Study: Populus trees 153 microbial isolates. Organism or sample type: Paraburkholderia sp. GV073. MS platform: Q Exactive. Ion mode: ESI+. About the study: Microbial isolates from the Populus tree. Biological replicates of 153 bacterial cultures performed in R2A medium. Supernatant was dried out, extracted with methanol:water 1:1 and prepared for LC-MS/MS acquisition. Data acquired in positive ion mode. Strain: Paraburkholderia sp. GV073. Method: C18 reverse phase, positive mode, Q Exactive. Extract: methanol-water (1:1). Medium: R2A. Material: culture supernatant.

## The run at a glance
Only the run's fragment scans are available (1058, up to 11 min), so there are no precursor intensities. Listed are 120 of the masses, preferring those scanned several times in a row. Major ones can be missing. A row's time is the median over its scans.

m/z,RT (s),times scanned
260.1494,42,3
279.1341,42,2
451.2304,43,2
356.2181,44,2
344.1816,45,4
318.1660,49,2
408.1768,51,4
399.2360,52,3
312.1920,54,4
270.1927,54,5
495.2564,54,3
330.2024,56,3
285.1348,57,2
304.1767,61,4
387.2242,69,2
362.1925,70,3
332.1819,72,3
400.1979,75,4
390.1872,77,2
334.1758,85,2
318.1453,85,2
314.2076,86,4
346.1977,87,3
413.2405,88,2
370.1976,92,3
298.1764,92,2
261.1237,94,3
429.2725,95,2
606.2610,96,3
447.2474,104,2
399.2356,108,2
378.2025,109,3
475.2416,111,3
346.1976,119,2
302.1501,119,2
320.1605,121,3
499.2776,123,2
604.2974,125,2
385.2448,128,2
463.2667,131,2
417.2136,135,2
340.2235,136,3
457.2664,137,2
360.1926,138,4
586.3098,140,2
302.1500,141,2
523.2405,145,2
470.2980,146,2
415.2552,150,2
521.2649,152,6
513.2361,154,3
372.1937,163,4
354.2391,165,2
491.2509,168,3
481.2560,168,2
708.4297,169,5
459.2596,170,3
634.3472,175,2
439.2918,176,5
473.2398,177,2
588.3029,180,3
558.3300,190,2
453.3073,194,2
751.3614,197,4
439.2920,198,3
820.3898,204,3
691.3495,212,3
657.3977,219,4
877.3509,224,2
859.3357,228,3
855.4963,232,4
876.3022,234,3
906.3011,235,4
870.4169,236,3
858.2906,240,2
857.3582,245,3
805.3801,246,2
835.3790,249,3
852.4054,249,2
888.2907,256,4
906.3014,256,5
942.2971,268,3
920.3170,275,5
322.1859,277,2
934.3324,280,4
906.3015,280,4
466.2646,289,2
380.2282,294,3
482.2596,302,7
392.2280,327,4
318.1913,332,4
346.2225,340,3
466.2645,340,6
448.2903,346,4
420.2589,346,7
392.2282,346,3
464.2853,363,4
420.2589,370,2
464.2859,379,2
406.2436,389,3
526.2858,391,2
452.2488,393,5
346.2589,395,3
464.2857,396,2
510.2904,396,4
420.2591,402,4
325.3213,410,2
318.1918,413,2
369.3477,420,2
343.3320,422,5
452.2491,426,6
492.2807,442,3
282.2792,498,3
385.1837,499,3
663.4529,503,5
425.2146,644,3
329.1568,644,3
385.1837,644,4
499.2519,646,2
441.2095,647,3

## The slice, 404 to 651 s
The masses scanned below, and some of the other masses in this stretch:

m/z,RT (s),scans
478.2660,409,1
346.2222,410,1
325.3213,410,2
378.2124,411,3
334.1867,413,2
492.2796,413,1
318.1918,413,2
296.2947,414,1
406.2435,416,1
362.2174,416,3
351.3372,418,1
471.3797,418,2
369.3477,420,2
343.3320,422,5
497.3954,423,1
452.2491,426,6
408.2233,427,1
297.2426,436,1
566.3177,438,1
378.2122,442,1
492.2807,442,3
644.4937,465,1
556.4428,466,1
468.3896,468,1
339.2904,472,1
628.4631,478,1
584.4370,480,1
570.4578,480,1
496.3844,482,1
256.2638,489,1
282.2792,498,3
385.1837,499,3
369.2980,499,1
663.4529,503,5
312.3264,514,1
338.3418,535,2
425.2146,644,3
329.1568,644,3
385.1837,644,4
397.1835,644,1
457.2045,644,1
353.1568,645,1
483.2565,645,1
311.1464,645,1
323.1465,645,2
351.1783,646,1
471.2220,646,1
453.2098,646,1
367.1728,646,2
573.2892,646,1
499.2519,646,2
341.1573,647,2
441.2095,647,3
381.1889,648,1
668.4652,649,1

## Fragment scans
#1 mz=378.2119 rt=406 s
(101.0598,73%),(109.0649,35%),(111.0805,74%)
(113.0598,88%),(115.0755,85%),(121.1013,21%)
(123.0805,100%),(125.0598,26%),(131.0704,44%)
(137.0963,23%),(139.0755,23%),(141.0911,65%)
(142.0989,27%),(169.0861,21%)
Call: Assigned ions: 141.0911 C8H13O2+, 123.0805 C8H11O+, 115.0755 C6H11O2+, 113.0598 C6H9O2+, 111.0805 C7H11O+, 101.0598 C5H9O2+. Ion formula probably C17H32NO8+. Confidence 0.58.

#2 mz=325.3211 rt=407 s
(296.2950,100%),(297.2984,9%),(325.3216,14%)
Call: Ion formula probably C20H41N2O+. Confidence 0.84.

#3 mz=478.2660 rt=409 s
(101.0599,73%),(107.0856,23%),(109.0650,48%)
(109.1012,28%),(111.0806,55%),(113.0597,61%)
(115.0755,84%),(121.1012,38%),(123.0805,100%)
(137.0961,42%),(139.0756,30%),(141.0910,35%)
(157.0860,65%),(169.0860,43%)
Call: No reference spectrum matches. Candidate ion formulas, none certain: C22H40NO10+ 0.41; C23H44NO5S2+ 0.14. Low-mass fragments fit 157.0860 C8H13O3+, 123.0805 C8H11O+, 115.0755 C6H11O2+, 113.0597 C6H9O2+, 101.0599 C5H9O2+.

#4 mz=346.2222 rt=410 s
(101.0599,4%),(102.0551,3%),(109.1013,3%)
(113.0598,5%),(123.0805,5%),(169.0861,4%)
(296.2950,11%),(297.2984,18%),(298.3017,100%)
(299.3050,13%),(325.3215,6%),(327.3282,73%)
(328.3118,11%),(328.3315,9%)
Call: Ion formula probably C17H32NO6+. This spectrum alone may not be enough to confirm it. Some main peaks are unassigned, so the spectrum may be mixed.

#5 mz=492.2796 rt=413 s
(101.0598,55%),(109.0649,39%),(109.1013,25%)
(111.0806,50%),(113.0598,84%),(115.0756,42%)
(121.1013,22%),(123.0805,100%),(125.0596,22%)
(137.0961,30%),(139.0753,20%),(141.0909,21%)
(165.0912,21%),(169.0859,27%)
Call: Fragment formulas: 123.0805 C8H11O+, 113.0598 C6H9O2+, 111.0806 C7H11O+, 101.0598 C5H9O2+. Likely formula C23H38O10 ([M+NH4]+, ion C23H42NO10+). Confidence 0.85.

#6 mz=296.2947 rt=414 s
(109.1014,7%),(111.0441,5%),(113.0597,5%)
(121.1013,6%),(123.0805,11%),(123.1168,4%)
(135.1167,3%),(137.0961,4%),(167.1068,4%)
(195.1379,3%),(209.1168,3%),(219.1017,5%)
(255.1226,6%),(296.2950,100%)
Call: Peaks explained: 137.0961 C9H13O+, 135.1167 C10H15+, 123.1168 C9H15+, 123.0805 C8H11O+, 121.1013 C9H13+, 109.1014 C8H13+. Ion formula probably C19H38NO+.

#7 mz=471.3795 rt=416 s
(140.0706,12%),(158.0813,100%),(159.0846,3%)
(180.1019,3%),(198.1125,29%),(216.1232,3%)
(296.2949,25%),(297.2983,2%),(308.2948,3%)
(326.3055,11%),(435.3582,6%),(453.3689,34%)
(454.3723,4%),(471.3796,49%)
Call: Peaks explained: 453.3689 C26H49N2O4+, 198.1125 C10H16NO3+, 158.0813 C7H12NO3+. Likely formula C26H50N2O5 ([M+H]+, ion C26H51N2O5+). Confidence 0.77.

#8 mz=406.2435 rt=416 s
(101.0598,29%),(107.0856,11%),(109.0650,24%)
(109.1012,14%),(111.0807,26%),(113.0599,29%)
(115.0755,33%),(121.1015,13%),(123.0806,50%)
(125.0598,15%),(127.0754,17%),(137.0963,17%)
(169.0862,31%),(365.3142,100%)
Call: Likely formula C19H32O8 ([M+NH4]+, ion C19H36NO8+). This scan alone may not settle the call. Confidence 0.82.

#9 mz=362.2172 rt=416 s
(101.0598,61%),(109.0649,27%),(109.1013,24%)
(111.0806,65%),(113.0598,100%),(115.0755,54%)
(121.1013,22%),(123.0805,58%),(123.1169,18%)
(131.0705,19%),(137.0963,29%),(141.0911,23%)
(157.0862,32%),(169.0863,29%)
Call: Peaks explained: 113.0598 C6H9O2+, 111.0806 C7H11O+. Likely formula C17H28O7 ([M+NH4]+, ion C17H32NO7+). Confidence 0.76.

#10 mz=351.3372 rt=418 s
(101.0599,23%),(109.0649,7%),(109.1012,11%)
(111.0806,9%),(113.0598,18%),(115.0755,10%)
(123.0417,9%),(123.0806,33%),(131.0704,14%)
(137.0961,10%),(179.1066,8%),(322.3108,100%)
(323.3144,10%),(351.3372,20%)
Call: Assigned ions: 322.3108 C21H40NO+, 137.0961 C9H13O+, 123.0806 C8H11O+, 109.1012 C8H13+. Tentatively the lipid FA 19:2 amide of 1,3-diaminopropane (C22H42N2O, [M+H]+). Confidence 0.60.

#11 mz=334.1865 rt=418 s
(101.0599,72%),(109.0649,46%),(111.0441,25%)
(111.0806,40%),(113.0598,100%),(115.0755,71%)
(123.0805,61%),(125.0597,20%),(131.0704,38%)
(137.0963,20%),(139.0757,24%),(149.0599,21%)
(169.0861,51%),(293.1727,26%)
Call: Fragments: 123.0805 C8H11O+, 115.0755 C6H11O2+, 113.0598 C6H9O2+, 101.0599 C5H9O2+. Likely formula C15H24O7 ([M+NH4]+, ion C15H28NO7+). Confidence 0.88.

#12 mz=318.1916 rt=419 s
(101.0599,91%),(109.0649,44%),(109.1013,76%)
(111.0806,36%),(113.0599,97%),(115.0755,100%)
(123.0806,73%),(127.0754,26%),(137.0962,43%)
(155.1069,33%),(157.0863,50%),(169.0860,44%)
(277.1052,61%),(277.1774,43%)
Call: Peaks explained: 115.0755 C6H11O2+, 113.0599 C6H9O2+. Likely formula C15H24O6 ([M+NH4]+, ion C15H28NO6+). Confidence 0.87.

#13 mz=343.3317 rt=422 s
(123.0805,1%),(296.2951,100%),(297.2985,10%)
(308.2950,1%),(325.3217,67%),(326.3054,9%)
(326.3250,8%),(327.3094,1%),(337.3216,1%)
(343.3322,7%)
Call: Fragments: 326.3054 C20H40NO2+, 325.3217 C20H41N2O+, 296.2951 C19H38NO+. Likely formula C20H42N2O2 ([M+H]+, ion C20H43N2O2+). Confidence 0.98.

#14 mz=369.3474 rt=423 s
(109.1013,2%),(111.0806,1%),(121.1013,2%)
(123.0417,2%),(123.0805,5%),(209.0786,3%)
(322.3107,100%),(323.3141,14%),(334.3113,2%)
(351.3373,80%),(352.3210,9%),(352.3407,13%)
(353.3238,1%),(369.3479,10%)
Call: Fragments: 351.3373 C22H43N2O+, 322.3107 C21H40NO+. Likely formula C22H44N2O2 ([M+H]+, ion C22H45N2O2+). Confidence 0.95.

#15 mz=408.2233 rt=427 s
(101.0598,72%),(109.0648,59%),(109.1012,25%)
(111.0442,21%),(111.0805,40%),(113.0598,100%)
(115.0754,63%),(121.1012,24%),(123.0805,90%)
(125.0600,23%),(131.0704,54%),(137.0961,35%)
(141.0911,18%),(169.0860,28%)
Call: Fragment formulas: 131.0704 C6H11O3+, 123.0805 C8H11O+, 115.0754 C6H11O2+, 113.0598 C6H9O2+, 109.0648 C7H9O+, 101.0598 C5H9O2+. Likely formula C18H30O9 ([M+NH4]+, ion C18H34NO9+). Confidence 0.76.

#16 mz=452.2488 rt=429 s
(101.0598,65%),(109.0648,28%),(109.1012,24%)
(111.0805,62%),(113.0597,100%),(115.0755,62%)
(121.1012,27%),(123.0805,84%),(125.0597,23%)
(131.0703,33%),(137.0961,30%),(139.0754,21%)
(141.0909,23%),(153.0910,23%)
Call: Fragment formulas: 123.0805 C8H11O+, 113.0597 C6H9O2+. Ion formula probably C20H38NO10+. Confidence 0.55.

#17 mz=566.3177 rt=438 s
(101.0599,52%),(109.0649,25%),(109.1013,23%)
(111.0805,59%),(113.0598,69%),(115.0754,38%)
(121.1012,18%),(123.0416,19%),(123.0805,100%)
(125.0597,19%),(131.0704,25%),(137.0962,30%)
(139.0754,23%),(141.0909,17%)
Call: Assigned ions: 123.0805 C8H11O+, 113.0598 C6H9O2+. Likely formula C26H44O12 ([M+NH4]+, ion C26H48NO12+). Confidence 0.71.

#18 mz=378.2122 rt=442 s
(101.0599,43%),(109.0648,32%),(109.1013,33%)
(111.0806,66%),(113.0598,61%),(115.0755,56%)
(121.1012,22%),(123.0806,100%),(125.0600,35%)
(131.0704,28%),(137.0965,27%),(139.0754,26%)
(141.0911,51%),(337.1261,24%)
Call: Peaks explained: 123.0806 C8H11O+, 111.0806 C7H11O+. Ion formula probably C17H32NO8+. Confidence 0.58.

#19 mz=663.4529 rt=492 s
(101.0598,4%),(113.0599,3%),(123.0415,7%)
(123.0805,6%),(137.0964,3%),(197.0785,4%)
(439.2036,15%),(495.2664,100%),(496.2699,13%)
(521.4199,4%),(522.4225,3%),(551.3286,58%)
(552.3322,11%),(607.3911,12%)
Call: Assigned ions: 607.3911 C38H56O4P+, 551.3286 C34H48O4P+, 495.2664 C30H40O4P+, 439.2036 C26H32O4P+. Likely Tris(2,4-di-tert-butylphenyl)phosphate, CC(C)(C)c1ccc(OP(=O)(Oc2ccc(C(C)(C)C)cc2C(C)(C)C)Oc2ccc(C(C)(C)C)cc2C(C)(C)C)c(C(C)(C)C)c1 (C42H63O4P, [M+H]+). Confidence 0.80.
Chance of each structure for C42H63O4P [M+H]+:
- Tris(2,4-di-tert-butylphenyl)phosphate, CC(C)(C)c1ccc(OP(=O)(Oc2ccc(C(C)(C)C)cc2C(C)(C)C)Oc2ccc(C(C)(C)C)cc2C(C)(C)C)c(C(C)(C)C)c1, p=80%
- something else, p=20%

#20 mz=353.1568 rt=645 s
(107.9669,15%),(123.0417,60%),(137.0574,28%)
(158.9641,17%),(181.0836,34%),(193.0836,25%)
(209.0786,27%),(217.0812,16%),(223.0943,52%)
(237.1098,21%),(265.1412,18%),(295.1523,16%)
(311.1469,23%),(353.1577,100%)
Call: Assigned product ions: 223.0943 C10H16NaO4+, 123.0417 C5H8NaO2+. Ion formula probably C16H26NaO7+. Confidence 0.59.

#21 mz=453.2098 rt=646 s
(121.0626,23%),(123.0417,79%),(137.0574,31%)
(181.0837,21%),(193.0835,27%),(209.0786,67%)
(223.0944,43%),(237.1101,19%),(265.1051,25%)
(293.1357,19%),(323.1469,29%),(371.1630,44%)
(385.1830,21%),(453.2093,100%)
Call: Fragment formulas: 223.0944 C10H16NaO4+, 209.0786 C9H14NaO4+, 137.0574 C6H10NaO2+, 123.0417 C5H8NaO2+. Likely formula C21H34O9 ([M+Na]+, ion C21H34NaO9+). Confidence 0.73.

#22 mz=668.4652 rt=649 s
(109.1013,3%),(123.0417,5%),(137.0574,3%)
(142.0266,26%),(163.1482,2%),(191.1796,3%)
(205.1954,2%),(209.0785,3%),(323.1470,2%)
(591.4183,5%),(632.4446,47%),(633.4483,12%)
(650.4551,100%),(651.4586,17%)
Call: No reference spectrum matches. No formula scored well. Losses from the precursor: H2O to 650.4551, 2 H2O to 632.4446.

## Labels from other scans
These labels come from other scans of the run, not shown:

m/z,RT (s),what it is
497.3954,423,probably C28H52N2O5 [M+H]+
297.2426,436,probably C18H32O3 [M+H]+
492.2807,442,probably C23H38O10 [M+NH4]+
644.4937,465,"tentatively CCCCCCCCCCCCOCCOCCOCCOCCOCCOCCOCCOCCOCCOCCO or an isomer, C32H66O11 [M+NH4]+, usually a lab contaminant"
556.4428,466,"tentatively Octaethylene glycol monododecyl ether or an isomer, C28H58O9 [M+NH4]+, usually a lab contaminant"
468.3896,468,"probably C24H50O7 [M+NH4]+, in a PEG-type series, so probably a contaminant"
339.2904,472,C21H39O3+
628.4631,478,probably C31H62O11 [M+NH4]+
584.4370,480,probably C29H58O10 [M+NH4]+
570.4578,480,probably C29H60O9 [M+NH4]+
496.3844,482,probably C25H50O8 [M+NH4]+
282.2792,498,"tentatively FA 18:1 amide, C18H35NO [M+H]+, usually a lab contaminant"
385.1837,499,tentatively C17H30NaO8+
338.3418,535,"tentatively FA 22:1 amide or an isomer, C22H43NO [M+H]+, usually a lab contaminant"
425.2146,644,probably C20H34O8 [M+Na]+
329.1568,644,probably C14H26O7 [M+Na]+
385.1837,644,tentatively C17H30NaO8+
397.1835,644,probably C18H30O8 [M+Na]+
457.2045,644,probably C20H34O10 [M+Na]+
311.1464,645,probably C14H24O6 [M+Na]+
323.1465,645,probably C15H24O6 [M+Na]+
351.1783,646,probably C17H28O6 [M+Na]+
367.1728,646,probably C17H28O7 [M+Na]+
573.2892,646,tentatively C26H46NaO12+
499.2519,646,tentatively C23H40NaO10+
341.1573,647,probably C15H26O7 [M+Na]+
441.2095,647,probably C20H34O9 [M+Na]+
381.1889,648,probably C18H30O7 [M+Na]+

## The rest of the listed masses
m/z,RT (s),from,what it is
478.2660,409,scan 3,no label
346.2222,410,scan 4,tentatively C17H32NO6+ (the spectrum may be mixed)
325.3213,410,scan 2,tentatively C20H41N2O+
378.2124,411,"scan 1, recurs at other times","tentatively C17H32NO8+ (perhaps background, or a peak's tail)"
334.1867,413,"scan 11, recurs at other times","probably C15H24O7 [M+NH4]+ (perhaps background, or a peak's tail)"
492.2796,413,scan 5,probably C23H38O10 [M+NH4]+
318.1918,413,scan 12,probably C15H24O6 [M+NH4]+
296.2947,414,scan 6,tentatively C19H38NO+
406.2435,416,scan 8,probably C19H32O8 [M+NH4]+
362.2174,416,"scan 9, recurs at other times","probably C17H28O7 [M+NH4]+ (perhaps background, or a peak's tail)"
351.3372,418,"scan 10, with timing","tentatively FA 19:2 amide of 1,3-diaminopropane, C22H42N2O [M+H]+, though it may just be [M+H-H2O]+ of the molecule that gives 369.3477 (C22H44N2O2)"
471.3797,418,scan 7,probably C26H50N2O5 [M+H]+
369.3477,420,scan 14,probably C22H44N2O2 [M+H]+
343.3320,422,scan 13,probably C20H42N2O2 [M+H]+
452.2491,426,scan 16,tentatively C20H38NO10+
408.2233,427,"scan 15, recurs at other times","probably C18H30O9 [M+NH4]+ (perhaps background, or a peak's tail)"
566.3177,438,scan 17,probably C26H44O12 [M+NH4]+
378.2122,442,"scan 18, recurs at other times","tentatively C17H32NO8+ (perhaps background, or a peak's tail)"
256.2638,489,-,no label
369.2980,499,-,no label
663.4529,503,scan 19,"likely Tris(2,4-di-tert-butylphenyl)phosphate, C42H63O4P [M+H]+, usually a lab contaminant"
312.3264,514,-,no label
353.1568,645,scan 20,tentatively C16H26NaO7+
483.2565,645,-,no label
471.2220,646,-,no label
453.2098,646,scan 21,probably C21H34O9 [M+Na]+
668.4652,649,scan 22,no label